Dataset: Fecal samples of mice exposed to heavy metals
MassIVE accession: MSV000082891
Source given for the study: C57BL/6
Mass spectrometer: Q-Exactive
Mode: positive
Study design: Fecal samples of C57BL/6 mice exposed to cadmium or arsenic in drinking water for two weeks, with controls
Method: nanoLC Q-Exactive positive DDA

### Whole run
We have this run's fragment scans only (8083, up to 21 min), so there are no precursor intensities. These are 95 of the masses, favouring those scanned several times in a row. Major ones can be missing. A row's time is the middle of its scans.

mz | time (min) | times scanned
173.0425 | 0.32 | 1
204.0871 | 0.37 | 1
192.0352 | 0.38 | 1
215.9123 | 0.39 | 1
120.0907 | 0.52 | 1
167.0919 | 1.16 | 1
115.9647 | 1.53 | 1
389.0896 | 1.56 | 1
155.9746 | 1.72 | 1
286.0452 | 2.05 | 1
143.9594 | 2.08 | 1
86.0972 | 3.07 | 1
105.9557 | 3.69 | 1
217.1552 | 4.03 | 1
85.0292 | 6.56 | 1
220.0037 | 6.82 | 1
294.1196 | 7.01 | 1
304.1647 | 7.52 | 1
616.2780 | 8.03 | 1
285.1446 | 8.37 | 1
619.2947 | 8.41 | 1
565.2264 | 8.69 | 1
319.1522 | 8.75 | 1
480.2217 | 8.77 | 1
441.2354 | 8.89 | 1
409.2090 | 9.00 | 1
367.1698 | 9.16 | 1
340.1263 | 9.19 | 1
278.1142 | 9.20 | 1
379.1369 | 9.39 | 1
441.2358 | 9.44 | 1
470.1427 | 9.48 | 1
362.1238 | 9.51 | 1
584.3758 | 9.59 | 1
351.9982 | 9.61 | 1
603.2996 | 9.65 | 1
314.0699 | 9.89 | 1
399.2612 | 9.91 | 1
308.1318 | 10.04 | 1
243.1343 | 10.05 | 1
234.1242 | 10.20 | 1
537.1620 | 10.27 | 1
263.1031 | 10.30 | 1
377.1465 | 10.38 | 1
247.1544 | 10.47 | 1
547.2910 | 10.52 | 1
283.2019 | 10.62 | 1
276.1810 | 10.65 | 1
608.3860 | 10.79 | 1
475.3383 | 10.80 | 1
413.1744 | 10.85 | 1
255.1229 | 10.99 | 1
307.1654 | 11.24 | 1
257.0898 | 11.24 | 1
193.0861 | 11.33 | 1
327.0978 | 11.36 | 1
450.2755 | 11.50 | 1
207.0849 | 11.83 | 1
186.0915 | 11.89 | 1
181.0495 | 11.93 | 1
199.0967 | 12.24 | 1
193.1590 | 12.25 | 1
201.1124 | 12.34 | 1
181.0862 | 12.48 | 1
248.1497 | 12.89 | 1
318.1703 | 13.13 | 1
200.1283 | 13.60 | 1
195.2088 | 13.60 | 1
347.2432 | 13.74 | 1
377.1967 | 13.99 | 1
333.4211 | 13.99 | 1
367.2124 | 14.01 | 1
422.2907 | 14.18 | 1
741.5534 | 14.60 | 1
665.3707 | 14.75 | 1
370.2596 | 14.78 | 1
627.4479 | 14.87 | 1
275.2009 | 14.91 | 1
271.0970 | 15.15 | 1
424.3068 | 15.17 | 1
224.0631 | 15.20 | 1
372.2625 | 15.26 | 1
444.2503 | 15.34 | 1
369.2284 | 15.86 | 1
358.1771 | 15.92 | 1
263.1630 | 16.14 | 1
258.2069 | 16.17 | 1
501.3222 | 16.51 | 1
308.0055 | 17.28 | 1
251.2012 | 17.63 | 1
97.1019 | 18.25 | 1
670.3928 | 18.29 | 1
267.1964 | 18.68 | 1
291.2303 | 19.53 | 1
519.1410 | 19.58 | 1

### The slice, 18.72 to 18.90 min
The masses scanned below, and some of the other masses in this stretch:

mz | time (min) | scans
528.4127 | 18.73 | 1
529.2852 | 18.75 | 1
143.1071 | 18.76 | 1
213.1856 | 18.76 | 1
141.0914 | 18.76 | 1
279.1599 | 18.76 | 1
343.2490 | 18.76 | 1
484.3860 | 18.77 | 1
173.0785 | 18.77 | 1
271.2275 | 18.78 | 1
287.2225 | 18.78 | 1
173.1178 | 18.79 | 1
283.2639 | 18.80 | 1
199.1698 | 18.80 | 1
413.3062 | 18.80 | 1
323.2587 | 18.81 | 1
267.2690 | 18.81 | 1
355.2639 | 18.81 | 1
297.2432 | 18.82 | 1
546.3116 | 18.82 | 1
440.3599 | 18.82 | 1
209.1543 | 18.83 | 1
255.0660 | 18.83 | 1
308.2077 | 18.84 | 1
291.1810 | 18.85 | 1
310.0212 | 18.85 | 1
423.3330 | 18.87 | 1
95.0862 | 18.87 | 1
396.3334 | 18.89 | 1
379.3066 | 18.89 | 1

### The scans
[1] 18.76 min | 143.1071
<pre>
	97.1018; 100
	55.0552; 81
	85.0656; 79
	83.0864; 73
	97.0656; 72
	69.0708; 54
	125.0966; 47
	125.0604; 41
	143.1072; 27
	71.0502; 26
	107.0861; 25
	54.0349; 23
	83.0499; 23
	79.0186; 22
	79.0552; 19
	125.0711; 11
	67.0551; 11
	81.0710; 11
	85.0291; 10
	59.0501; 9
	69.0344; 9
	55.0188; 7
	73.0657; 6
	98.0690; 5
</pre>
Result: Likely formula C8H14O2 ([M+H]+, ion C8H15O2+). Confidence 0.82.
Annotated peaks: 55.0188 C3H3O+ (C5H12O lost); 55.0552 C4H7+ (C4H8O2 lost); 59.0501 C3H7O+ (C5H8O lost); 67.0551 C5H7+ (C3H8O2 lost); 69.0344 C4H5O+ (C4H10O lost); 69.0708 C5H9+ (C3H6O2 lost); 71.0502 C4H7O+ (C4H8O lost); 73.0657 C4H9O+ (C4H6O lost); 79.0552 C6H7+; 81.0710 C6H9+ (C2H6O2 lost); 83.0499 C5H7O+ (C3H8O lost); 83.0864 C6H11+ (C2H4O2 lost); 85.0291 C4H5O2+ (C4H10 lost); 85.0656 C5H9O+ (C3H6O lost); 97.0656 C6H9O+ (C2H6O lost); 97.1018 C7H13+ (CH2O2 lost); 107.0861 C8H11+ (2 H2O lost); 125.0966 C8H13O+ (H2O lost); 143.1072 C8H15O2+ (precursor)

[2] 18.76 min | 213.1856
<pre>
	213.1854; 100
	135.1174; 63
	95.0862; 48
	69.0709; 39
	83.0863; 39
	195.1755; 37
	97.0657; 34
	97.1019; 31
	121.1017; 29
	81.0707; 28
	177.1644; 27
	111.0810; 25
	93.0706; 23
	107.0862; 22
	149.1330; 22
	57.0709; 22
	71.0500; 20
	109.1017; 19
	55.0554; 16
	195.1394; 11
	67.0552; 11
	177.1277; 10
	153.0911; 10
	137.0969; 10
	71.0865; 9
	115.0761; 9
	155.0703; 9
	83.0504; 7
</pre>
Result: Composition C13H25O2+; not identified further. Confidence 1.00.
Annotated peaks: 55.0554 C4H7+; 57.0709 C4H9+; 67.0552 C5H7+; 69.0709 C5H9+; 71.0500 C4H7O+; 71.0865 C5H11+; 81.0707 C6H9+; 83.0504 C5H7O+; 83.0863 C6H11+; 93.0706 C7H9+; 95.0862 C7H11+; 97.0657 C6H9O+; 97.1019 C7H13+; 107.0862 C8H11+; 109.1017 C8H13+; 111.0810 C7H11O+; 115.0761 C6H11O2+ (C7H14 lost); 135.1174 C10H15+; 149.1330 C11H17+; 177.1644 C13H21+ (2 H2O lost); 195.1755 C13H23O+ (H2O lost); 213.1854 C13H25O2+ (precursor)
Structure candidates, most likely first: 13-Hydroxytridecanoic acid, O=C(O)CCCCCCCCCCCCO as [M+H-H2O]+, p=0.04; delta-Tridecalactone, CCCCCCCCC1CCCC(=O)O1 as [M+H]+, p=0.04; 8-hydroxytridecanoic acid, CCCCCC(O)CCCCCCC(=O)O as [M+H-H2O]+, p=0.03; other, p=0.89

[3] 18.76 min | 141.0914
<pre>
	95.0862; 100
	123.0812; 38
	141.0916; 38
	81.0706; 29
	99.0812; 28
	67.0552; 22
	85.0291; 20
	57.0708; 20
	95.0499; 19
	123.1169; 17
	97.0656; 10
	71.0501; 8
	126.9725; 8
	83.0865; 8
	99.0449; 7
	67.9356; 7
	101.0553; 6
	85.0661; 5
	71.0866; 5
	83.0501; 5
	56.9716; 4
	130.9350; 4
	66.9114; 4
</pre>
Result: Likely formula C8H12O2 ([M+H]+, ion C8H13O2+). Confidence 0.79.
Annotated peaks: 57.0708 C4H9+ (C4H4O2 lost); 67.0552 C5H7+ (C3H6O2 lost); 71.0501 C4H7O+ (C4H6O lost); 71.0866 C5H11+ (C3H2O2 lost); 81.0706 C6H9+ (C2H4O2 lost); 83.0501 C5H7O+ (C3H6O lost); 83.0865 C6H11+ (C2H2O2 lost); 85.0291 C4H5O2+ (C4H8 lost); 85.0661 C5H9O+ (C3H4O lost); 95.0499 C6H7O+ (C2H6O lost); 95.0862 C7H11+ (CH2O2 lost); 97.0656 C6H9O+ (C2H4O lost); 99.0449 C5H7O2+ (C3H6 lost); 99.0812 C6H11O+ (C2H2O lost); 123.0812 C8H11O+ (H2O lost); 141.0916 C8H13O2+ (precursor)

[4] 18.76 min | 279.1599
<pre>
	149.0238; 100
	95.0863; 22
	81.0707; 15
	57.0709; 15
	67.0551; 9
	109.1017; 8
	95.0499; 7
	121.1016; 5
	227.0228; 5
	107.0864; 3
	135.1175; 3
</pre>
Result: Formula C16H22O4, ion [M+H]+. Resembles Dibutyl phthalate (CCCCOC(=O)c1ccccc1C(=O)OCCCC) but not peak for peak; possibly an isomer. Alternative with the same formula: Diisobutyl phthalate (CC(C)COC(=O)c1ccccc1C(=O)OCC(C)C).
Annotated peaks: 67.0551 C5H7+; 81.0707 C6H9+; 95.0863 C7H11+; 109.1017 C8H13+; 121.1016 C9H13+; 135.1175 C10H15+; 149.0238 C8H5O3+

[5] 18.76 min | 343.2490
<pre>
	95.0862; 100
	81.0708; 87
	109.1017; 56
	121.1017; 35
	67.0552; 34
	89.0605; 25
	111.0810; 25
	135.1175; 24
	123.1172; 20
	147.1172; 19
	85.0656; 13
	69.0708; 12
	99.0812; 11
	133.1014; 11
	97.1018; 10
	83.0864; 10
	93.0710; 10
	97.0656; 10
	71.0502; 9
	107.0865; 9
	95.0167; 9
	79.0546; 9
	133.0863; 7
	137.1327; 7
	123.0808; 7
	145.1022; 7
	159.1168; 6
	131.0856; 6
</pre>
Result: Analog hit: FA 18:1;O2 | [M+H]+ | delta +27.9949 | +CO. 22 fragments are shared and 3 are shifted. Ion C19H35O5+, neutral C19H34O5. The link is tentative.
Annotated peaks: 67.0552 C5H7+; 69.0708 C5H9+; 71.0502 C4H7O+; 79.0546 C6H7+; 81.0708 C6H9+; 83.0864 C6H11+; 85.0656 C5H9O+; 93.0710 C7H9+; 95.0862 C7H11+; 97.0656 C6H9O+; 97.1018 C7H13+; 99.0812 C6H11O+; 107.0865 C8H11+; 109.1017 C8H13+; 111.0810 C7H11O+; 121.1017 C9H13+; 123.0808 C8H11O+; 123.1172 C9H15+; 131.0856 C10H11+; 135.1175 C10H15+; 137.1327 C10H17+; 145.1022 C11H13+; 147.1172 C11H15+; 159.1168 C12H15+

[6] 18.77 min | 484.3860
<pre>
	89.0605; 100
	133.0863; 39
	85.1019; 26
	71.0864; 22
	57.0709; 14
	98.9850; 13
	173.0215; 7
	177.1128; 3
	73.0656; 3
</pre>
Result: [M+NH4]+ of C24H50O8; a weak lead is CCCCCCCCCCOCCOCCOCCOCCOCCOCCOCCO or something close to it. Confidence 0.65.
Annotated peaks: 57.0709 C4H9+; 71.0864 C5H11+; 85.1019 C6H13+; 89.0605 C4H9O2+; 133.0863 C6H13O3+

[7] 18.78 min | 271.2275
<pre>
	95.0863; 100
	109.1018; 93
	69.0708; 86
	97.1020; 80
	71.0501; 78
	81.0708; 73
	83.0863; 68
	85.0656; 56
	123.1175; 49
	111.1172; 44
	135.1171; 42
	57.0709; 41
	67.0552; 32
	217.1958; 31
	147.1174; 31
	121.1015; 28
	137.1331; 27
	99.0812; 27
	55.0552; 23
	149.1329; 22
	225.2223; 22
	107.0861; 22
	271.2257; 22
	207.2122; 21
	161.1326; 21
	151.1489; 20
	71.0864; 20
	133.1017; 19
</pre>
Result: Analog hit: FA 18:2;O | [M+H]+ | delta -26.0157 | -C2H2. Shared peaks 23, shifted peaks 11. So [M+H]+ of C16H30O3. Most simply C2H2 fewer, position undetermined. The link is tentative.
Annotated peaks: 55.0552 C4H7+; 57.0709 C4H9+; 67.0552 C5H7+; 69.0708 C5H9+; 71.0501 C4H7O+; 71.0864 C5H11+; 81.0708 C6H9+; 83.0863 C6H11+; 85.0656 C5H9O+; 95.0863 C7H11+; 97.1020 C7H13+; 99.0812 C6H11O+; 107.0861 C8H11+; 109.1018 C8H13+; 111.1172 C8H15+; 121.1015 C9H13+; 123.1175 C9H15+; 133.1017 C10H13+; 135.1171 C10H15+; 137.1331 C10H17+; 147.1174 C11H15+; 149.1329 C11H17+; 217.1958 C16H25+ (3 H2O lost); 271.2257 C16H31O3+ (precursor)

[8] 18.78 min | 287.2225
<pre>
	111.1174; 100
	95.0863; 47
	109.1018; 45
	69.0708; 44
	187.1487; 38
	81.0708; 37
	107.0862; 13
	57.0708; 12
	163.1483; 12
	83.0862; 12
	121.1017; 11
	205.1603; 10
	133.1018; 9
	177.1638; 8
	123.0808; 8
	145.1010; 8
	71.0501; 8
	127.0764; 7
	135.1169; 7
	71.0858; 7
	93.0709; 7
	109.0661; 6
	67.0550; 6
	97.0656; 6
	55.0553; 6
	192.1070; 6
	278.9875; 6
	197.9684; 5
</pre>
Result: Likely formula C16H30O4 ([M+H]+, ion C16H31O4+). Confidence 0.95.
Annotated peaks: 55.0553 C4H7+; 57.0708 C4H9+; 67.0550 C5H7+; 69.0708 C5H9+; 71.0501 C4H7O+; 71.0858 C5H11+; 81.0708 C6H9+; 83.0862 C6H11+; 93.0709 C7H9+; 95.0863 C7H11+; 97.0656 C6H9O+; 107.0862 C8H11+; 109.0661 C7H9O+; 109.1018 C8H13+; 111.1174 C8H15+; 121.1017 C9H13+; 123.0808 C8H11O+; 127.0764 C7H11O2+; 133.1018 C10H13+; 135.1169 C10H15+; 145.1010 C11H13+; 177.1638 C13H21+; 187.1487 C14H19+; 205.1603 C14H21O+

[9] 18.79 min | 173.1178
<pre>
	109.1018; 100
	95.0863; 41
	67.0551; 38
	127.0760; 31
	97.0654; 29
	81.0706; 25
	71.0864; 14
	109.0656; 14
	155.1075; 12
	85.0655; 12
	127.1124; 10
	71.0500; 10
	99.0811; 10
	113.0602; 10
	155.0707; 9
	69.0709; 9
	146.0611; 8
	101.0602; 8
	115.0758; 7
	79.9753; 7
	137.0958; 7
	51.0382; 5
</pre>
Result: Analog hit: FA 9:2 | [M+H]+ | delta +18.0106 | +H2O. 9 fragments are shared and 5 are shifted. That gives C9H17O3+. The formula is firmer than the structure.
Annotated peaks: 67.0551 C5H7+; 69.0709 C5H9+; 71.0500 C4H7O+; 81.0706 C6H9+ (C3H8O3 lost); 85.0655 C5H9O+ (C4H8O2 lost); 95.0863 C7H11+ (C2H6O3 lost); 97.0654 C6H9O+ (C3H8O2 lost); 99.0811 C6H11O+ (C3H6O2 lost); 109.0656 C7H9O+; 109.1018 C8H13+ (CH2O2 + H2O lost); 113.0602 C6H9O2+ (C3H8O lost); 115.0758 C6H11O2+ (C3H6O lost); 127.0760 C7H11O2+ (C2H6O lost); 127.1124 C8H15O+ (CH2O2 lost); 155.1075 C9H15O2+ (H2O lost)

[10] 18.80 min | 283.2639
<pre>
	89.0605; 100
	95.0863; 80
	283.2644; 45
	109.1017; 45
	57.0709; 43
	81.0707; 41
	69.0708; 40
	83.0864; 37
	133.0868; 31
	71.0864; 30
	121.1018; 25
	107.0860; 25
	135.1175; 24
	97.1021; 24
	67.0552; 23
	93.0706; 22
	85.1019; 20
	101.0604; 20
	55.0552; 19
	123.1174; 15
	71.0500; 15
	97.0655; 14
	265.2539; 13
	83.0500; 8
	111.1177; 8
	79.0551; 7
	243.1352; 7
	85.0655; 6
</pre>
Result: Likely formula C18H34O2 ([M+H]+, ion C18H35O2+). Confidence 0.82.
Annotated peaks: 55.0552 C4H7+; 57.0709 C4H9+; 67.0552 C5H7+; 69.0708 C5H9+; 71.0500 C4H7O+; 71.0864 C5H11+; 79.0551 C6H7+; 81.0707 C6H9+; 83.0500 C5H7O+; 83.0864 C6H11+; 85.0655 C5H9O+; 85.1019 C6H13+; 93.0706 C7H9+; 95.0863 C7H11+; 97.0655 C6H9O+; 97.1021 C7H13+; 101.0604 C5H9O2+; 107.0860 C8H11+; 109.1017 C8H13+; 111.1177 C8H15+; 121.1018 C9H13+; 123.1174 C9H15+; 135.1175 C10H15+; 265.2539 C18H33O+ (H2O lost); 283.2644 C18H35O2+ (precursor)

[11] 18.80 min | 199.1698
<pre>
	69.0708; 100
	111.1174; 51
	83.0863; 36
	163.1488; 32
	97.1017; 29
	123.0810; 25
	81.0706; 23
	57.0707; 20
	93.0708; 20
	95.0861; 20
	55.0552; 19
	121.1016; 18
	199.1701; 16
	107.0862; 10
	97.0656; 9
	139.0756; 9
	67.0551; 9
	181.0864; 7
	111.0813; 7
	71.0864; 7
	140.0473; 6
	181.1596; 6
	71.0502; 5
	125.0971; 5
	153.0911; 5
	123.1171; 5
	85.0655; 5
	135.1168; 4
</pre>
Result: Composition C12H23O2+; not identified further. Confidence 1.00.
Annotated peaks: 55.0552 C4H7+; 57.0707 C4H9+; 67.0551 C5H7+; 69.0708 C5H9+; 71.0502 C4H7O+; 71.0864 C5H11+; 81.0706 C6H9+; 83.0863 C6H11+; 85.0655 C5H9O+; 93.0708 C7H9+; 95.0861 C7H11+; 97.0656 C6H9O+; 97.1017 C7H13+; 107.0862 C8H11+; 111.0813 C7H11O+ (C5H12O lost); 111.1174 C8H15+ (C4H8O2 lost); 121.1016 C9H13+; 123.1171 C9H15+ (C3H8O2 lost); 125.0971 C8H13O+ (C4H10O lost); 135.1168 C10H15+; 163.1488 C12H19+ (2 H2O lost); 181.1596 C12H21O+ (H2O lost); 199.1701 C12H23O2+ (precursor)

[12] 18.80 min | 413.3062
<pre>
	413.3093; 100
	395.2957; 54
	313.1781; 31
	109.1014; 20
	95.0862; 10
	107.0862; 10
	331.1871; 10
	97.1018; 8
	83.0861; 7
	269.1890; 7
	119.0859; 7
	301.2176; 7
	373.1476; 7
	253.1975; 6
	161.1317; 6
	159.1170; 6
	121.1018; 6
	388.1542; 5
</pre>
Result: Composition C27H41O3+; not identified further. Confidence 0.97.
Annotated peaks: 83.0861 C6H11+; 95.0862 C7H11+; 97.1018 C7H13+; 107.0862 C8H11+; 109.1014 C8H13+; 119.0859 C9H11+; 121.1018 C9H13+; 159.1170 C12H15+; 253.1975 C19H25+; 301.2176 C20H29O2+; 395.2957 C27H39O2+ (H2O lost); 413.3093 C27H41O3+ (precursor)
Structure candidates for C27H40O3 [M+H]+, most likely first: CC(CO)CC1=C2CC3C4CC=C5CC(O)CCC5(C)C4CCC3(C)C2C(C)C1=O, p=0.16; CC(C)C(=O)CCC(C)C1CCC2C3C4OC4C4=CC(=O)CCC4(C)C3CCC12C, p=0.07; other, p=0.77

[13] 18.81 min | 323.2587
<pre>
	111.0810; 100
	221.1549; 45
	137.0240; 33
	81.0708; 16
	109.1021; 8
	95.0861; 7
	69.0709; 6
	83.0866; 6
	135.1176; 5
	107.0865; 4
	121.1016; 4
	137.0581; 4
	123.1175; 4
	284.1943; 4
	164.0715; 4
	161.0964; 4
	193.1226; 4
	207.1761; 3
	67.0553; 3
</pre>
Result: Composition C20H35O3+; not identified further. Confidence 1.00.
Annotated peaks: 69.0709 C5H9+; 81.0708 C6H9+; 83.0866 C6H11+; 95.0861 C7H11+; 107.0865 C8H11+; 109.1021 C8H13+; 111.0810 C7H11O+; 121.1016 C9H13+; 123.1175 C9H15+; 135.1176 C10H15+; 221.1549 C14H21O2+

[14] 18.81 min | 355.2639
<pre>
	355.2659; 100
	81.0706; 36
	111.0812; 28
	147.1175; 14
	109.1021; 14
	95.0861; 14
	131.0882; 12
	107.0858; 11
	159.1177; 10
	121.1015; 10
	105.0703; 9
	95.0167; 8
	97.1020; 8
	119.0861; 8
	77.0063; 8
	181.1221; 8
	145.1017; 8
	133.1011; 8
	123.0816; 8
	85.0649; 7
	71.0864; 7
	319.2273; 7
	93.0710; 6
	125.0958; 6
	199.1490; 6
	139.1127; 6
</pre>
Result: Composition C24H35O2+; not identified further. Confidence 0.97.
Annotated peaks: 71.0864 C5H11+; 81.0706 C6H9+; 85.0649 C5H9O+; 93.0710 C7H9+; 95.0861 C7H11+; 97.1020 C7H13+; 105.0703 C8H9+; 107.0858 C8H11+; 109.1021 C8H13+; 111.0812 C7H11O+; 119.0861 C9H11+; 121.1015 C9H13+; 123.0816 C8H11O+; 125.0958 C8H13O+; 133.1011 C10H13+; 139.1127 C9H15O+; 145.1017 C11H13+; 147.1175 C11H15+; 159.1177 C12H15+; 199.1490 C15H19+; 355.2659 C24H35O2+ (precursor)

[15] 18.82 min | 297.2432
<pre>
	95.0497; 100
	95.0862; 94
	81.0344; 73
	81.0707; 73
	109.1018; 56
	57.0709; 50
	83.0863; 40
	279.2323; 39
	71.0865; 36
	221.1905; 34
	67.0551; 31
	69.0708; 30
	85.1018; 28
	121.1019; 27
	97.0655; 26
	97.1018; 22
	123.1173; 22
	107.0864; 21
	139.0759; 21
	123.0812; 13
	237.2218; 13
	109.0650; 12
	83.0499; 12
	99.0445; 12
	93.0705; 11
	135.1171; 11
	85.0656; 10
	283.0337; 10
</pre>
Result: Composition C18H33O3+; not identified further. Confidence 1.00.
Annotated peaks: 57.0709 C4H9+; 67.0551 C5H7+; 69.0708 C5H9+; 71.0865 C5H11+; 81.0344 C5H5O+; 81.0707 C6H9+; 83.0499 C5H7O+; 83.0863 C6H11+; 85.0656 C5H9O+; 85.1018 C6H13+; 93.0705 C7H9+; 95.0497 C6H7O+; 95.0862 C7H11+; 97.0655 C6H9O+; 97.1018 C7H13+; 99.0445 C5H7O2+; 107.0864 C8H11+; 109.0650 C7H9O+; 109.1018 C8H13+; 121.1019 C9H13+; 123.0812 C8H11O+; 123.1173 C9H15+; 135.1171 C10H15+; 139.0759 C8H11O2+; 221.1905 C15H25O+ (C3H8O2 lost); 237.2218 C16H29O+ (C2H4O2 lost); 279.2323 C18H31O2+ (H2O lost)

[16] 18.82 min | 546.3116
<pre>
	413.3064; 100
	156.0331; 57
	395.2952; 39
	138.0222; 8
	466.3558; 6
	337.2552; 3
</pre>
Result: Tentative composition C27H48NO8S+. This ion alone may not settle the call.

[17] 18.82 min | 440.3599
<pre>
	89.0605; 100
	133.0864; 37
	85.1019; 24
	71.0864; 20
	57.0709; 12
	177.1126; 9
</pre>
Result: [M+NH4]+ of C22H46O7; a weak lead is CCCCCCCCCCOCCOCCOCCOCCOCCOCCO or something close to it. Confidence 0.63.
Annotated peaks: 57.0709 C4H9+; 71.0864 C5H11+; 85.1019 C6H13+; 89.0605 C4H9O2+; 133.0864 C6H13O3+; 177.1126 C8H17O4+

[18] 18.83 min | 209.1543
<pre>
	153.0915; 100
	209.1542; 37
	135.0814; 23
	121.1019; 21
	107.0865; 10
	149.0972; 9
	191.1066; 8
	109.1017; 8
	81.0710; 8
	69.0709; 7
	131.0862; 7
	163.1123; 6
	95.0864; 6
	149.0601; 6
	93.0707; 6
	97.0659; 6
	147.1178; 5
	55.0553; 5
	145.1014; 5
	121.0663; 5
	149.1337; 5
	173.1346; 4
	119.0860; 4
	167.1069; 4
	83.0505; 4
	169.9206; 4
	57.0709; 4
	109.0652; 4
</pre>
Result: Composition C13H21O2+; not identified further. Confidence 1.00.
Annotated peaks: 55.0553 C4H7+; 57.0709 C4H9+; 69.0709 C5H9+; 81.0710 C6H9+; 83.0505 C5H7O+; 93.0707 C7H9+; 95.0864 C7H11+; 97.0659 C6H9O+; 107.0865 C8H11+; 109.0652 C7H9O+; 109.1017 C8H13+; 119.0860 C9H11+ (C4H10O2 lost); 121.0663 C8H9O+ (C5H12O lost); 121.1019 C9H13+ (C4H8O2 lost); 131.0862 C10H11+; 135.0814 C9H11O+ (C4H10O lost); 145.1014 C11H13+; 147.1178 C11H15+ (C2H6O2 lost); 149.0972 C10H13O+ (C3H8O lost); 149.1337 C11H17+ (C2H4O2 lost); 153.0915 C9H13O2+ (C4H8 lost); 163.1123 C11H15O+ (C2H6O lost); 167.1069 C10H15O2+ (C3H6 lost); 209.1542 C13H21O2+ (precursor)

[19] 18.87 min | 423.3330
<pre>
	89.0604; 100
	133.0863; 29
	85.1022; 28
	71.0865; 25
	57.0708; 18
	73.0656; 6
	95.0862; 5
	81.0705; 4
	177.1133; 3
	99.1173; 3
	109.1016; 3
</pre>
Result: Appears at about the same time as scan 17, and together they fit one molecule, C22H46O7, as [M+NH4]+ there and [M+H]+ here. [M+H]+ of C22H46O7; a weak lead is CCCCCCCCCCOCCOCCOCCOCCOCCOCCO or something close to it. Confidence 0.59.
Annotated peaks: 57.0708 C4H9+; 71.0865 C5H11+; 73.0656 C4H9O+; 85.1022 C6H13+; 89.0604 C4H9O2+; 95.0862 C7H11+; 133.0863 C6H13O3+

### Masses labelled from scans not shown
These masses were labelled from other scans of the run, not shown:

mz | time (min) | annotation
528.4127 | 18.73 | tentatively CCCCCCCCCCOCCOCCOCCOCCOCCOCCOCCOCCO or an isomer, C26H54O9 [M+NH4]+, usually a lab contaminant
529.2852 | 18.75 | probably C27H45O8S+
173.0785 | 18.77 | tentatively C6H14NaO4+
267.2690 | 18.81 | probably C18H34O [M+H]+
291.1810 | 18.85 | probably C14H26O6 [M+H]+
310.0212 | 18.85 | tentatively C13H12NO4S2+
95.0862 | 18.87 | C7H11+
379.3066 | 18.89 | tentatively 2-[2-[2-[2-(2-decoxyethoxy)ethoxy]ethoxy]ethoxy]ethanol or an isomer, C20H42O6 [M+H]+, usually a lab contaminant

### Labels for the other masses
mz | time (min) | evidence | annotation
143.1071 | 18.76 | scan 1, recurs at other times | probably C8H14O2 [M+H]+ (perhaps background, or a peak's tail)
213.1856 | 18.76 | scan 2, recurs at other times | C13H25O2+ (perhaps background, or a peak's tail)
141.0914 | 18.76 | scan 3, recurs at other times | probably C8H12O2 [M+H]+ (perhaps background, or a peak's tail)
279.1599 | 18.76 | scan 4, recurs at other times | tentatively Dibutyl phthalate or an isomer, C16H22O4 [M+H]+, usually a lab contaminant (perhaps background, or a peak's tail)
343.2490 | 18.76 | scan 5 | probably C19H34O5 [M+H]+
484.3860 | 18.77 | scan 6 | tentatively CCCCCCCCCCOCCOCCOCCOCCOCCOCCOCCO or an isomer, C24H50O8 [M+NH4]+, usually a lab contaminant
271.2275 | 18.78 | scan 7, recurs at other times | probably C16H30O3 [M+H]+ (perhaps background, or a peak's tail)
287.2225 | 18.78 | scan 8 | probably C16H30O4 [M+H]+
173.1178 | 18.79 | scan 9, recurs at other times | C9H17O3+ (perhaps background, or a peak's tail)
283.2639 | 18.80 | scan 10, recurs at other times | probably C18H34O2 [M+H]+ (perhaps background, or a peak's tail)
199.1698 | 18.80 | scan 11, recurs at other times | C12H23O2+ (perhaps background, or a peak's tail)
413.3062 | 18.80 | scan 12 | C27H41O3+
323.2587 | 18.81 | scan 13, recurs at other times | C20H35O3+ (perhaps background, or a peak's tail)
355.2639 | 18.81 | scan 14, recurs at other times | C24H35O2+ (perhaps background, or a peak's tail)
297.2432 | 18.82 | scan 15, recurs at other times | C18H33O3+ (perhaps background, or a peak's tail)
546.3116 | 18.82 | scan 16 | tentatively C27H48NO8S+
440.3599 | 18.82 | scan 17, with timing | probably [M+NH4]+ of the molecule that gives 423.3330 (tentatively CCCCCCCCCCOCCOCCOCCOCCOCCOCCO or an isomer), usually a lab contaminant
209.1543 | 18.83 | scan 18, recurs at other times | C13H21O2+ (perhaps background, or a peak's tail)
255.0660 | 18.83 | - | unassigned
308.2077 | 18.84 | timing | probably [M+NH4]+ of the molecule that gives 291.1810 (C14H26O6)
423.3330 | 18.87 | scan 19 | tentatively CCCCCCCCCCOCCOCCOCCOCCOCCOCCO or an isomer, C22H46O7 [M+H]+, usually a lab contaminant
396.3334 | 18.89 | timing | probably [M+NH4]+ of the molecule that gives 379.3066 (C20H42O6), usually a lab contaminant

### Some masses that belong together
- At 18.85 min, 2 masses probably come from one molecule, C14H26O6: 291.1810 [M+H]+ and 308.2077 [M+NH4]+.
- At 18.87 min, 2 masses probably come from one molecule, tentatively CCCCCCCCCCOCCOCCOCCOCCOCCOCCO or an isomer (C22H46O7), usually a lab contaminant: 423.3330 [M+H]+ and 440.3599 [M+NH4]+.
- At 18.89 min, 2 masses probably come from one molecule, tentatively 2-[2-[2-[2-(2-decoxyethoxy)ethoxy]ethoxy]ethoxy]ethanol or an isomer (C20H42O6), usually a lab contaminant: 379.3066 [M+H]+ and 396.3334 [M+NH4]+.